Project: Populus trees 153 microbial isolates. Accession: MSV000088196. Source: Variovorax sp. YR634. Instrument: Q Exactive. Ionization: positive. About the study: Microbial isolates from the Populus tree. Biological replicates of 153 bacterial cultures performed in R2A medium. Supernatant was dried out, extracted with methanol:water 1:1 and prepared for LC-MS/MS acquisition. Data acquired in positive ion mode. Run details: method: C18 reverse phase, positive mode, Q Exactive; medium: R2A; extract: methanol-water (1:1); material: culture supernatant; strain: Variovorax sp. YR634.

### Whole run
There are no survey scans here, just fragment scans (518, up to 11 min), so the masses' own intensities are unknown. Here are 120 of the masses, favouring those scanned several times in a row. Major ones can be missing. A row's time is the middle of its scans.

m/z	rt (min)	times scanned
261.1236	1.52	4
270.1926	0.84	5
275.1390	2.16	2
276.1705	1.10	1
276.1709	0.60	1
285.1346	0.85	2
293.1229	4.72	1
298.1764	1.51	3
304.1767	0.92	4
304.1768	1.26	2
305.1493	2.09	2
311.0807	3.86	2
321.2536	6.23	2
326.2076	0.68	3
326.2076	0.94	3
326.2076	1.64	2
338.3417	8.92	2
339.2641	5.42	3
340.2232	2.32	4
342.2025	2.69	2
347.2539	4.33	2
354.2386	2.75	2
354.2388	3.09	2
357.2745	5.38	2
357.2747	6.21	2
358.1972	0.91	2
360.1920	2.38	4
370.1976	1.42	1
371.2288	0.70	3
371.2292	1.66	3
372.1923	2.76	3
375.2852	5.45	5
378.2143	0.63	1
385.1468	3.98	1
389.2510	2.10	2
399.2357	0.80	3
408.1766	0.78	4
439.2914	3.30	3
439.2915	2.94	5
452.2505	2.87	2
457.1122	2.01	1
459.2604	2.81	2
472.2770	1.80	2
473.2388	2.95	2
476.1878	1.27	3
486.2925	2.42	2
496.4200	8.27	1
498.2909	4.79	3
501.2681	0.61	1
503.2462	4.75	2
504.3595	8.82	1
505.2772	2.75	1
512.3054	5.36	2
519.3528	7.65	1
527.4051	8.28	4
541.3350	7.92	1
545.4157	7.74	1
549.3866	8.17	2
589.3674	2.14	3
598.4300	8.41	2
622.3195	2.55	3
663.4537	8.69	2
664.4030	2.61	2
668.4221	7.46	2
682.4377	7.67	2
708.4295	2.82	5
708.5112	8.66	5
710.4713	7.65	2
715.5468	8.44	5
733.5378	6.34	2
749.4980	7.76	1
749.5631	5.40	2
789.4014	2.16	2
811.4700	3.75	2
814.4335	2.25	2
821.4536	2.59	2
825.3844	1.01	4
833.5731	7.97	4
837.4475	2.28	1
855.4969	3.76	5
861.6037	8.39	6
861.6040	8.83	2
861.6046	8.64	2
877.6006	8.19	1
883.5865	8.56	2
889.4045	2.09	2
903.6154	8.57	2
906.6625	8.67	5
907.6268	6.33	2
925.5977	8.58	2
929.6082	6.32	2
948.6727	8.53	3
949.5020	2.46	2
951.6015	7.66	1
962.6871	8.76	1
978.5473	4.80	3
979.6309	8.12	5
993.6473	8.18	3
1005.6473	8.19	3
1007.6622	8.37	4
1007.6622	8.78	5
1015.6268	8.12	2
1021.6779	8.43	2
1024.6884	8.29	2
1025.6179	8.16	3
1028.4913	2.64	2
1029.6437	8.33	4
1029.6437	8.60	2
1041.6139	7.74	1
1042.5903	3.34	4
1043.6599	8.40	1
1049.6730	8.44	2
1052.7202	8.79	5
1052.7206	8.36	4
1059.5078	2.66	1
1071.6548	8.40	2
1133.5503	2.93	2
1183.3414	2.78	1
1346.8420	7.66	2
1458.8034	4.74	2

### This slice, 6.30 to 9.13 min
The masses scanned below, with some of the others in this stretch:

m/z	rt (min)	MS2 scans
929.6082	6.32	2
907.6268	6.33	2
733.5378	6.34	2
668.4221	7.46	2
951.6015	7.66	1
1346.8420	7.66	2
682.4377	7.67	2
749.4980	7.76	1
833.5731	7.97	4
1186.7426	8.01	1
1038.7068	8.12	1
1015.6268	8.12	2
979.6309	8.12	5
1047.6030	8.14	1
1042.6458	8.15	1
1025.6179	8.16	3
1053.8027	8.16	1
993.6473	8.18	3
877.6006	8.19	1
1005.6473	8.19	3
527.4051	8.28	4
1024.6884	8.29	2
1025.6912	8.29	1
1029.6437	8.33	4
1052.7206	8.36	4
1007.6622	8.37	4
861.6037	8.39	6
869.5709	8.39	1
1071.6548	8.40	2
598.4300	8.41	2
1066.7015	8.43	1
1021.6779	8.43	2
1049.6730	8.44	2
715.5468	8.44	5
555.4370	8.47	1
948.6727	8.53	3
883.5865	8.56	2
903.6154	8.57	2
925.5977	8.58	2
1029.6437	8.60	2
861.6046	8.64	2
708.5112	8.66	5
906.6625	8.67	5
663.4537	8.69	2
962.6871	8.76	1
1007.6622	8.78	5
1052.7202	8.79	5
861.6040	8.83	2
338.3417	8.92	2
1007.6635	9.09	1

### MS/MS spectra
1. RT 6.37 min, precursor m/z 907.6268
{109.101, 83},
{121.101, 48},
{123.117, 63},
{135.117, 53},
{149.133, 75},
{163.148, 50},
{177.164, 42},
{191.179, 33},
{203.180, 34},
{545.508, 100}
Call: By mass alone: 163.148 C12H19+, 149.133 C11H17+, 135.117 C10H15+, 123.117 C9H15+, 121.101 C9H13+, 109.101 C8H13+.

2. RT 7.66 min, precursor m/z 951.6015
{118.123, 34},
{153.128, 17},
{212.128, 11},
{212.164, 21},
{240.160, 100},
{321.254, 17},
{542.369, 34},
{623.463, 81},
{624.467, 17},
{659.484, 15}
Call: By mass alone: 153.128 C10H17O+, 118.123 C6H16NO+.

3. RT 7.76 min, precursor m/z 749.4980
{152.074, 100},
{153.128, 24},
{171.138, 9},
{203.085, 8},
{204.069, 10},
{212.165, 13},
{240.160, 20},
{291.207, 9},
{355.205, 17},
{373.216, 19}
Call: By mass alone: 171.138 C10H19O2+, 153.128 C10H17O+.

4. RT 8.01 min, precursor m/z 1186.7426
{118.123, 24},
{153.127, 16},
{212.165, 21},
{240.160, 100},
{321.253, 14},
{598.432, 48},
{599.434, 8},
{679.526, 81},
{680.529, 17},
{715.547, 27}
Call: By mass alone: 153.127 C10H17O+, 118.123 C6H16NO+.

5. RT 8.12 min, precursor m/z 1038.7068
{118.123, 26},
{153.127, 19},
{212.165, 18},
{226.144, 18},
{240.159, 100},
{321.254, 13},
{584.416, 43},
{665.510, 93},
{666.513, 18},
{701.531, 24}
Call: By mass alone: 153.127 C10H17O+, 118.123 C6H16NO+.

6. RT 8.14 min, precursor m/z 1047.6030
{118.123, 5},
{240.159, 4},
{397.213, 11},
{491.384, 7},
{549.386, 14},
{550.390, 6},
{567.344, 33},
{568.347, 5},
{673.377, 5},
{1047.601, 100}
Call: By mass alone: 118.123 C6H16NO+.

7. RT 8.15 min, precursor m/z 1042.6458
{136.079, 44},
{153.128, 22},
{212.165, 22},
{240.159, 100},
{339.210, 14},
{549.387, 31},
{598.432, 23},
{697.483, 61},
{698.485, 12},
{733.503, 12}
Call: By mass alone: 153.128 C10H17O+.

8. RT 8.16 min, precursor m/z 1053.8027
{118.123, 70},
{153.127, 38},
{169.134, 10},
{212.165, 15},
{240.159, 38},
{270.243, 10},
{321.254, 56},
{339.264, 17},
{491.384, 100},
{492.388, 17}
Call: The ion is C58H109N4O12+.
Peak formulas, by exact mass: 491.384 = C29H51N2O4+; 339.264 = C19H35N2O3+; 321.254 = C19H33N2O2+; 270.243 = C16H32NO2+; 240.159 = C13H22NO3+; 212.165 = C12H22NO2+; 169.134 = C9H17N2O+; 153.127 = C10H17O+; 118.123 = C6H16NO+

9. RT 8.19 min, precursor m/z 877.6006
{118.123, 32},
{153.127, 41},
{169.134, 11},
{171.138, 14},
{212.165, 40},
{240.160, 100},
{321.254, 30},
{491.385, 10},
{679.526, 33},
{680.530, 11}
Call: By mass alone: 171.138 C10H19O2+, 169.134 C9H17N2O+, 153.127 C10H17O+, 118.123 C6H16NO+.

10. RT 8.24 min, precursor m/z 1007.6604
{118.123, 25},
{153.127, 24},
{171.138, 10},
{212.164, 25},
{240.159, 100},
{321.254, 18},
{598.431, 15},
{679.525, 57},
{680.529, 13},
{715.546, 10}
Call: Tentatively CCCCCCCC(CC(=O)NC(CO)C(=O)NC(CO)CC(C)C)OC(=O)CC(CCCCCCC)OC(=O)CC(CCCCCCC)OC1OC(C)C(O)C(OC2OC(C)C(O)C(O)C2O)C1O or a related isomer (C51H94N2O17, [M+H]+). Likely class: Fatty Acyls.
Possible structures for C51H94N2O17 [M+H]+ (probability): 0.19 CCCCCCCC(CC(=O)NC(CO)C(=O)NC(CO)CC(C)C)OC(=O)CC(CCCCCCC)OC(=O)CC(CCCCCCC)OC1OC(C)C(O)C(OC2OC(C)C(O)C(O)C2O)C1O; 0.81 none of these
Peak formulas, by exact mass: 715.546 = C39H75N2O9+; 679.525 = C39H71N2O7+; 598.431 = C33H60NO8+; 321.254 = C19H33N2O2+; 240.159 = C13H22NO3+; 212.164 = C12H22NO2+; 171.138 = C10H19O2+; 153.127 = C10H17O+; 118.123 = C6H16NO+

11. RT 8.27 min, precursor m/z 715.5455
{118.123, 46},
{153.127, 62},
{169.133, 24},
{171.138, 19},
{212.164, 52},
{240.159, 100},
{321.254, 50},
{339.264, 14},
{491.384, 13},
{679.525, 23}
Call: C39H75N2O9+; most likely C39H74N2O9 as [M+H]+. No structure assigned.
Peak formulas, by exact mass: 679.525 = C39H71N2O7+ loss of 2 H2O; 339.264 = C19H35N2O3+; 321.254 = C19H33N2O2+; 240.159 = C13H22NO3+; 212.164 = C12H22NO2+; 171.138 = C10H19O2+; 169.133 = C9H17N2O+; 153.127 = C10H17O+; 118.123 = C6H16NO+

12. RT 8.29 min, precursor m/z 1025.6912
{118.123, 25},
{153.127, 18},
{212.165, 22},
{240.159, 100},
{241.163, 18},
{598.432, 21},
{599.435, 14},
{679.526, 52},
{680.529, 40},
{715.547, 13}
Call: By mass alone: 153.127 C10H17O+, 118.123 C6H16NO+.

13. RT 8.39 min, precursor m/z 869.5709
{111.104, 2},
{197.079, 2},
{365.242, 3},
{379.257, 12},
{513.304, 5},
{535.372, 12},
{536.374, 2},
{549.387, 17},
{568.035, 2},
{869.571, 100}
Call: Tentative composition C44H82N2NaO13+. Another ion of the same compound would help confirm this.
Peak formulas, by exact mass: 869.571 = C44H82N2NaO13+ (precursor); 549.387 = C29H54N2NaO6+; 535.372 = C28H52N2NaO6+; 379.257 = C19H36N2NaO4+; 365.242 = C18H34N2NaO4+; 197.079 = C8H14NaO4+

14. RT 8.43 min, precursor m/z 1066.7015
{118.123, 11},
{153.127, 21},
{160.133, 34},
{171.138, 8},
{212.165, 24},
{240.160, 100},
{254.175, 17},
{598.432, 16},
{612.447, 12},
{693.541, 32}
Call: Tentative composition C53H100N3O18+.
Peak formulas, by exact mass: 693.541 = C40H73N2O7+; 612.447 = C34H62NO8+; 598.432 = C33H60NO8+; 254.175 = C14H24NO3+; 240.160 = C13H22NO3+; 212.165 = C12H22NO2+; 171.138 = C10H19O2+; 160.133 = C8H18NO2+; 153.127 = C10H17O+; 118.123 = C6H16NO+

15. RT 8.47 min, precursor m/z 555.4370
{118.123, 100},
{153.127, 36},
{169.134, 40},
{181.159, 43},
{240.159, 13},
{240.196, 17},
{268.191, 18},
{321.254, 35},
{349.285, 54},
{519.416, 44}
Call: C31H59N2O6+; most likely C31H58N2O6 as [M+H]+. No structure assigned.
Peak formulas, by exact mass: 519.416 = C31H55N2O4+ loss of 2 H2O; 349.285 = C21H37N2O2+; 321.254 = C19H33N2O2+; 268.191 = C15H26NO3+; 240.196 = C14H26NO2+; 240.159 = C13H22NO3+; 181.159 = C12H21O+; 169.134 = C9H17N2O+; 153.127 = C10H17O+; 118.123 = C6H16NO+

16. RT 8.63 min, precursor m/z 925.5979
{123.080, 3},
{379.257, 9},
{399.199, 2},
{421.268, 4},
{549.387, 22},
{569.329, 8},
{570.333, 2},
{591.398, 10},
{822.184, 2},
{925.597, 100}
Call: By mass alone: 123.080 C8H11O+.

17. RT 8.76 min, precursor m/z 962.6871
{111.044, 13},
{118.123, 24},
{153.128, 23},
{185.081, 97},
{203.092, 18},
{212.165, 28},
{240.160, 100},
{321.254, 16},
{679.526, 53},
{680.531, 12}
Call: By mass alone: 153.128 C10H17O+, 118.123 C6H16NO+, 111.044 C6H7O2+.

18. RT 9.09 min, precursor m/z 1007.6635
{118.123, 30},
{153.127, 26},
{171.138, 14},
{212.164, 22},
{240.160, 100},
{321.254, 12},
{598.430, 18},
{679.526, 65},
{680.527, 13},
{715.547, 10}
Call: Tentatively CCCCCCCC(CC(=O)NC(CO)C(=O)NC(CO)CC(C)C)OC(=O)CC(CCCCCCC)OC(=O)CC(CCCCCCC)OC1OC(C)C(O)C(OC2OC(C)C(O)C(O)C2O)C1O or a related isomer (C51H94N2O17, [M+H]+). Likely class: Fatty Acyls.
Possible structures for C51H94N2O17 [M+H]+ (probability): 0.19 CCCCCCCC(CC(=O)NC(CO)C(=O)NC(CO)CC(C)C)OC(=O)CC(CCCCCCC)OC(=O)CC(CCCCCCC)OC1OC(C)C(O)C(OC2OC(C)C(O)C(O)C2O)C1O; 0.81 none of these
Peak formulas, by exact mass: 715.547 = C39H75N2O9+; 679.526 = C39H71N2O7+; 321.254 = C19H33N2O2+; 240.160 = C13H22NO3+; 212.164 = C12H22NO2+; 171.138 = C10H19O2+; 153.127 = C10H17O+; 118.123 = C6H16NO+

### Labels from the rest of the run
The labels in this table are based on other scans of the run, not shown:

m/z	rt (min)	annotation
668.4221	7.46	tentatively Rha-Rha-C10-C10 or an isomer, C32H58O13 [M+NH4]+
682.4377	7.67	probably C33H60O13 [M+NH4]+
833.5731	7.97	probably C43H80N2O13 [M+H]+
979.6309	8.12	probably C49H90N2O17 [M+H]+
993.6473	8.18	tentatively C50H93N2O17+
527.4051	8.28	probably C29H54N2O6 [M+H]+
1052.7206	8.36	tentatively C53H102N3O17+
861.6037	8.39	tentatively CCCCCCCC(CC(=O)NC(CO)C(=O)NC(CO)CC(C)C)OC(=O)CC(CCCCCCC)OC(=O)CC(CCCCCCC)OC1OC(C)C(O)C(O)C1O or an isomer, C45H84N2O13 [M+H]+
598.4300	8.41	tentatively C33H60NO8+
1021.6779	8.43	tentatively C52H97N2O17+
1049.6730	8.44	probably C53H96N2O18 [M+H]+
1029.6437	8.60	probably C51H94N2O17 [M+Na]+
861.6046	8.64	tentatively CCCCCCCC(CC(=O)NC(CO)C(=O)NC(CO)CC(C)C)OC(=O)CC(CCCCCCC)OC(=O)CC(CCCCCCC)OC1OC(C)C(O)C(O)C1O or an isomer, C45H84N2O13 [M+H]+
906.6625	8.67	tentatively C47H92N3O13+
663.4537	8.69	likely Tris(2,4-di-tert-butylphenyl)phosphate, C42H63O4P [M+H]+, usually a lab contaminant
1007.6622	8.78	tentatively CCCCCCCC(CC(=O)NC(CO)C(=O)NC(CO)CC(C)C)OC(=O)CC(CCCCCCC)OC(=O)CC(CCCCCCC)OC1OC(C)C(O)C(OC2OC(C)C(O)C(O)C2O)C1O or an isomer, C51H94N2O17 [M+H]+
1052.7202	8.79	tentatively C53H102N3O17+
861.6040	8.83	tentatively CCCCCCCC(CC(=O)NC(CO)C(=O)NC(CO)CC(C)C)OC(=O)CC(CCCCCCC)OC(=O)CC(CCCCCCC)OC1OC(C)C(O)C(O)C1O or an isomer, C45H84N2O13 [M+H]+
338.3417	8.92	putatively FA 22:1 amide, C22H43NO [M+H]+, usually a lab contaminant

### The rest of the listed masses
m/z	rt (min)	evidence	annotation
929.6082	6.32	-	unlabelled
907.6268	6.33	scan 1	unlabelled
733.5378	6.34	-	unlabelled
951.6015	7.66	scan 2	unlabelled
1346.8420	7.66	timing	probably [2M+NH4]+ of the molecule that gives 682.4377 (C33H60O13)
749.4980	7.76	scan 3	unlabelled
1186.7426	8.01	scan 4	unlabelled
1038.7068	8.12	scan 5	unlabelled
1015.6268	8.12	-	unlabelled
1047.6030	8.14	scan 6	unlabelled
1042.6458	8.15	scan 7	unlabelled
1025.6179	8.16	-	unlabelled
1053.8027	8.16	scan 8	C58H109N4O12+
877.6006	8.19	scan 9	unlabelled
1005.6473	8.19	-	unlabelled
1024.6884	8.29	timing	probably [M+NH4]+ of the molecule that gives 1007.6622 (C51H94N2O17)
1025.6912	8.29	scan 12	unlabelled
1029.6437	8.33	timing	probably [M+Na]+ of the molecule that gives 1007.6622 (C51H94N2O17)
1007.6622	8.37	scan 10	tentatively CCCCCCCC(CC(=O)NC(CO)C(=O)NC(CO)CC(C)C)OC(=O)CC(CCCCCCC)OC(=O)CC(CCCCCCC)OC1OC(C)C(O)C(OC2OC(C)C(O)C(O)C2O)C1O or an isomer, C51H94N2O17 [M+H]+
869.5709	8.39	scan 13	tentatively C44H82N2NaO13+
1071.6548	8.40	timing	probably [M+Na]+ of the molecule that gives 1049.6730 (C53H96N2O18)
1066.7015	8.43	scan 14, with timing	probably [M+NH4]+ of the molecule that gives 1049.6730 (C53H96N2O18)
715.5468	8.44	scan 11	probably C39H74N2O9 [M+H]+
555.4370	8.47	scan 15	probably C31H58N2O6 [M+H]+
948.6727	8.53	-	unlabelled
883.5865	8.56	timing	probably [M+Na]+ of the molecule that gives 861.6046 (C45H84N2O13)
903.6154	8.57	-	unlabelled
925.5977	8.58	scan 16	unlabelled
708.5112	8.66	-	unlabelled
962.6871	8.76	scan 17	unlabelled
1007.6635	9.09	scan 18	tentatively CCCCCCCC(CC(=O)NC(CO)C(=O)NC(CO)CC(C)C)OC(=O)CC(CCCCCCC)OC(=O)CC(CCCCCCC)OC1OC(C)C(O)C(OC2OC(C)C(O)C(O)C2O)C1O or an isomer, C51H94N2O17 [M+H]+

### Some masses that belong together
- At 7.67 min, 2 masses probably come from one molecule, C33H60O13: 682.4377 [M+NH4]+ and 1346.8420 [2M+NH4]+.
- At 8.37 min, 3 masses probably come from one molecule, tentatively CCCCCCCC(CC(=O)NC(CO)C(=O)NC(CO)CC(C)C)OC(=O)CC(CCCCCCC)OC(=O)CC(CCCCCCC)OC1OC(C)C(O)C(OC2OC(C)C(O)C(O)C2O)C1O or an isomer (C51H94N2O17): 1007.6622 [M+H]+, 1029.6437 [M+Na]+ and 1024.6884 [M+NH4]+.
- At 8.44 min, 3 masses probably come from one molecule, C53H96N2O18: 1049.6730 [M+H]+, 1071.6548 [M+Na]+ and 1066.7015 [M+NH4]+.
- At 8.64 min, 2 masses probably come from one molecule, tentatively CCCCCCCC(CC(=O)NC(CO)C(=O)NC(CO)CC(C)C)OC(=O)CC(CCCCCCC)OC(=O)CC(CCCCCCC)OC1OC(C)C(O)C(O)C1O or an isomer (C45H84N2O13): 861.6046 [M+H]+ and 883.5865 [M+Na]+.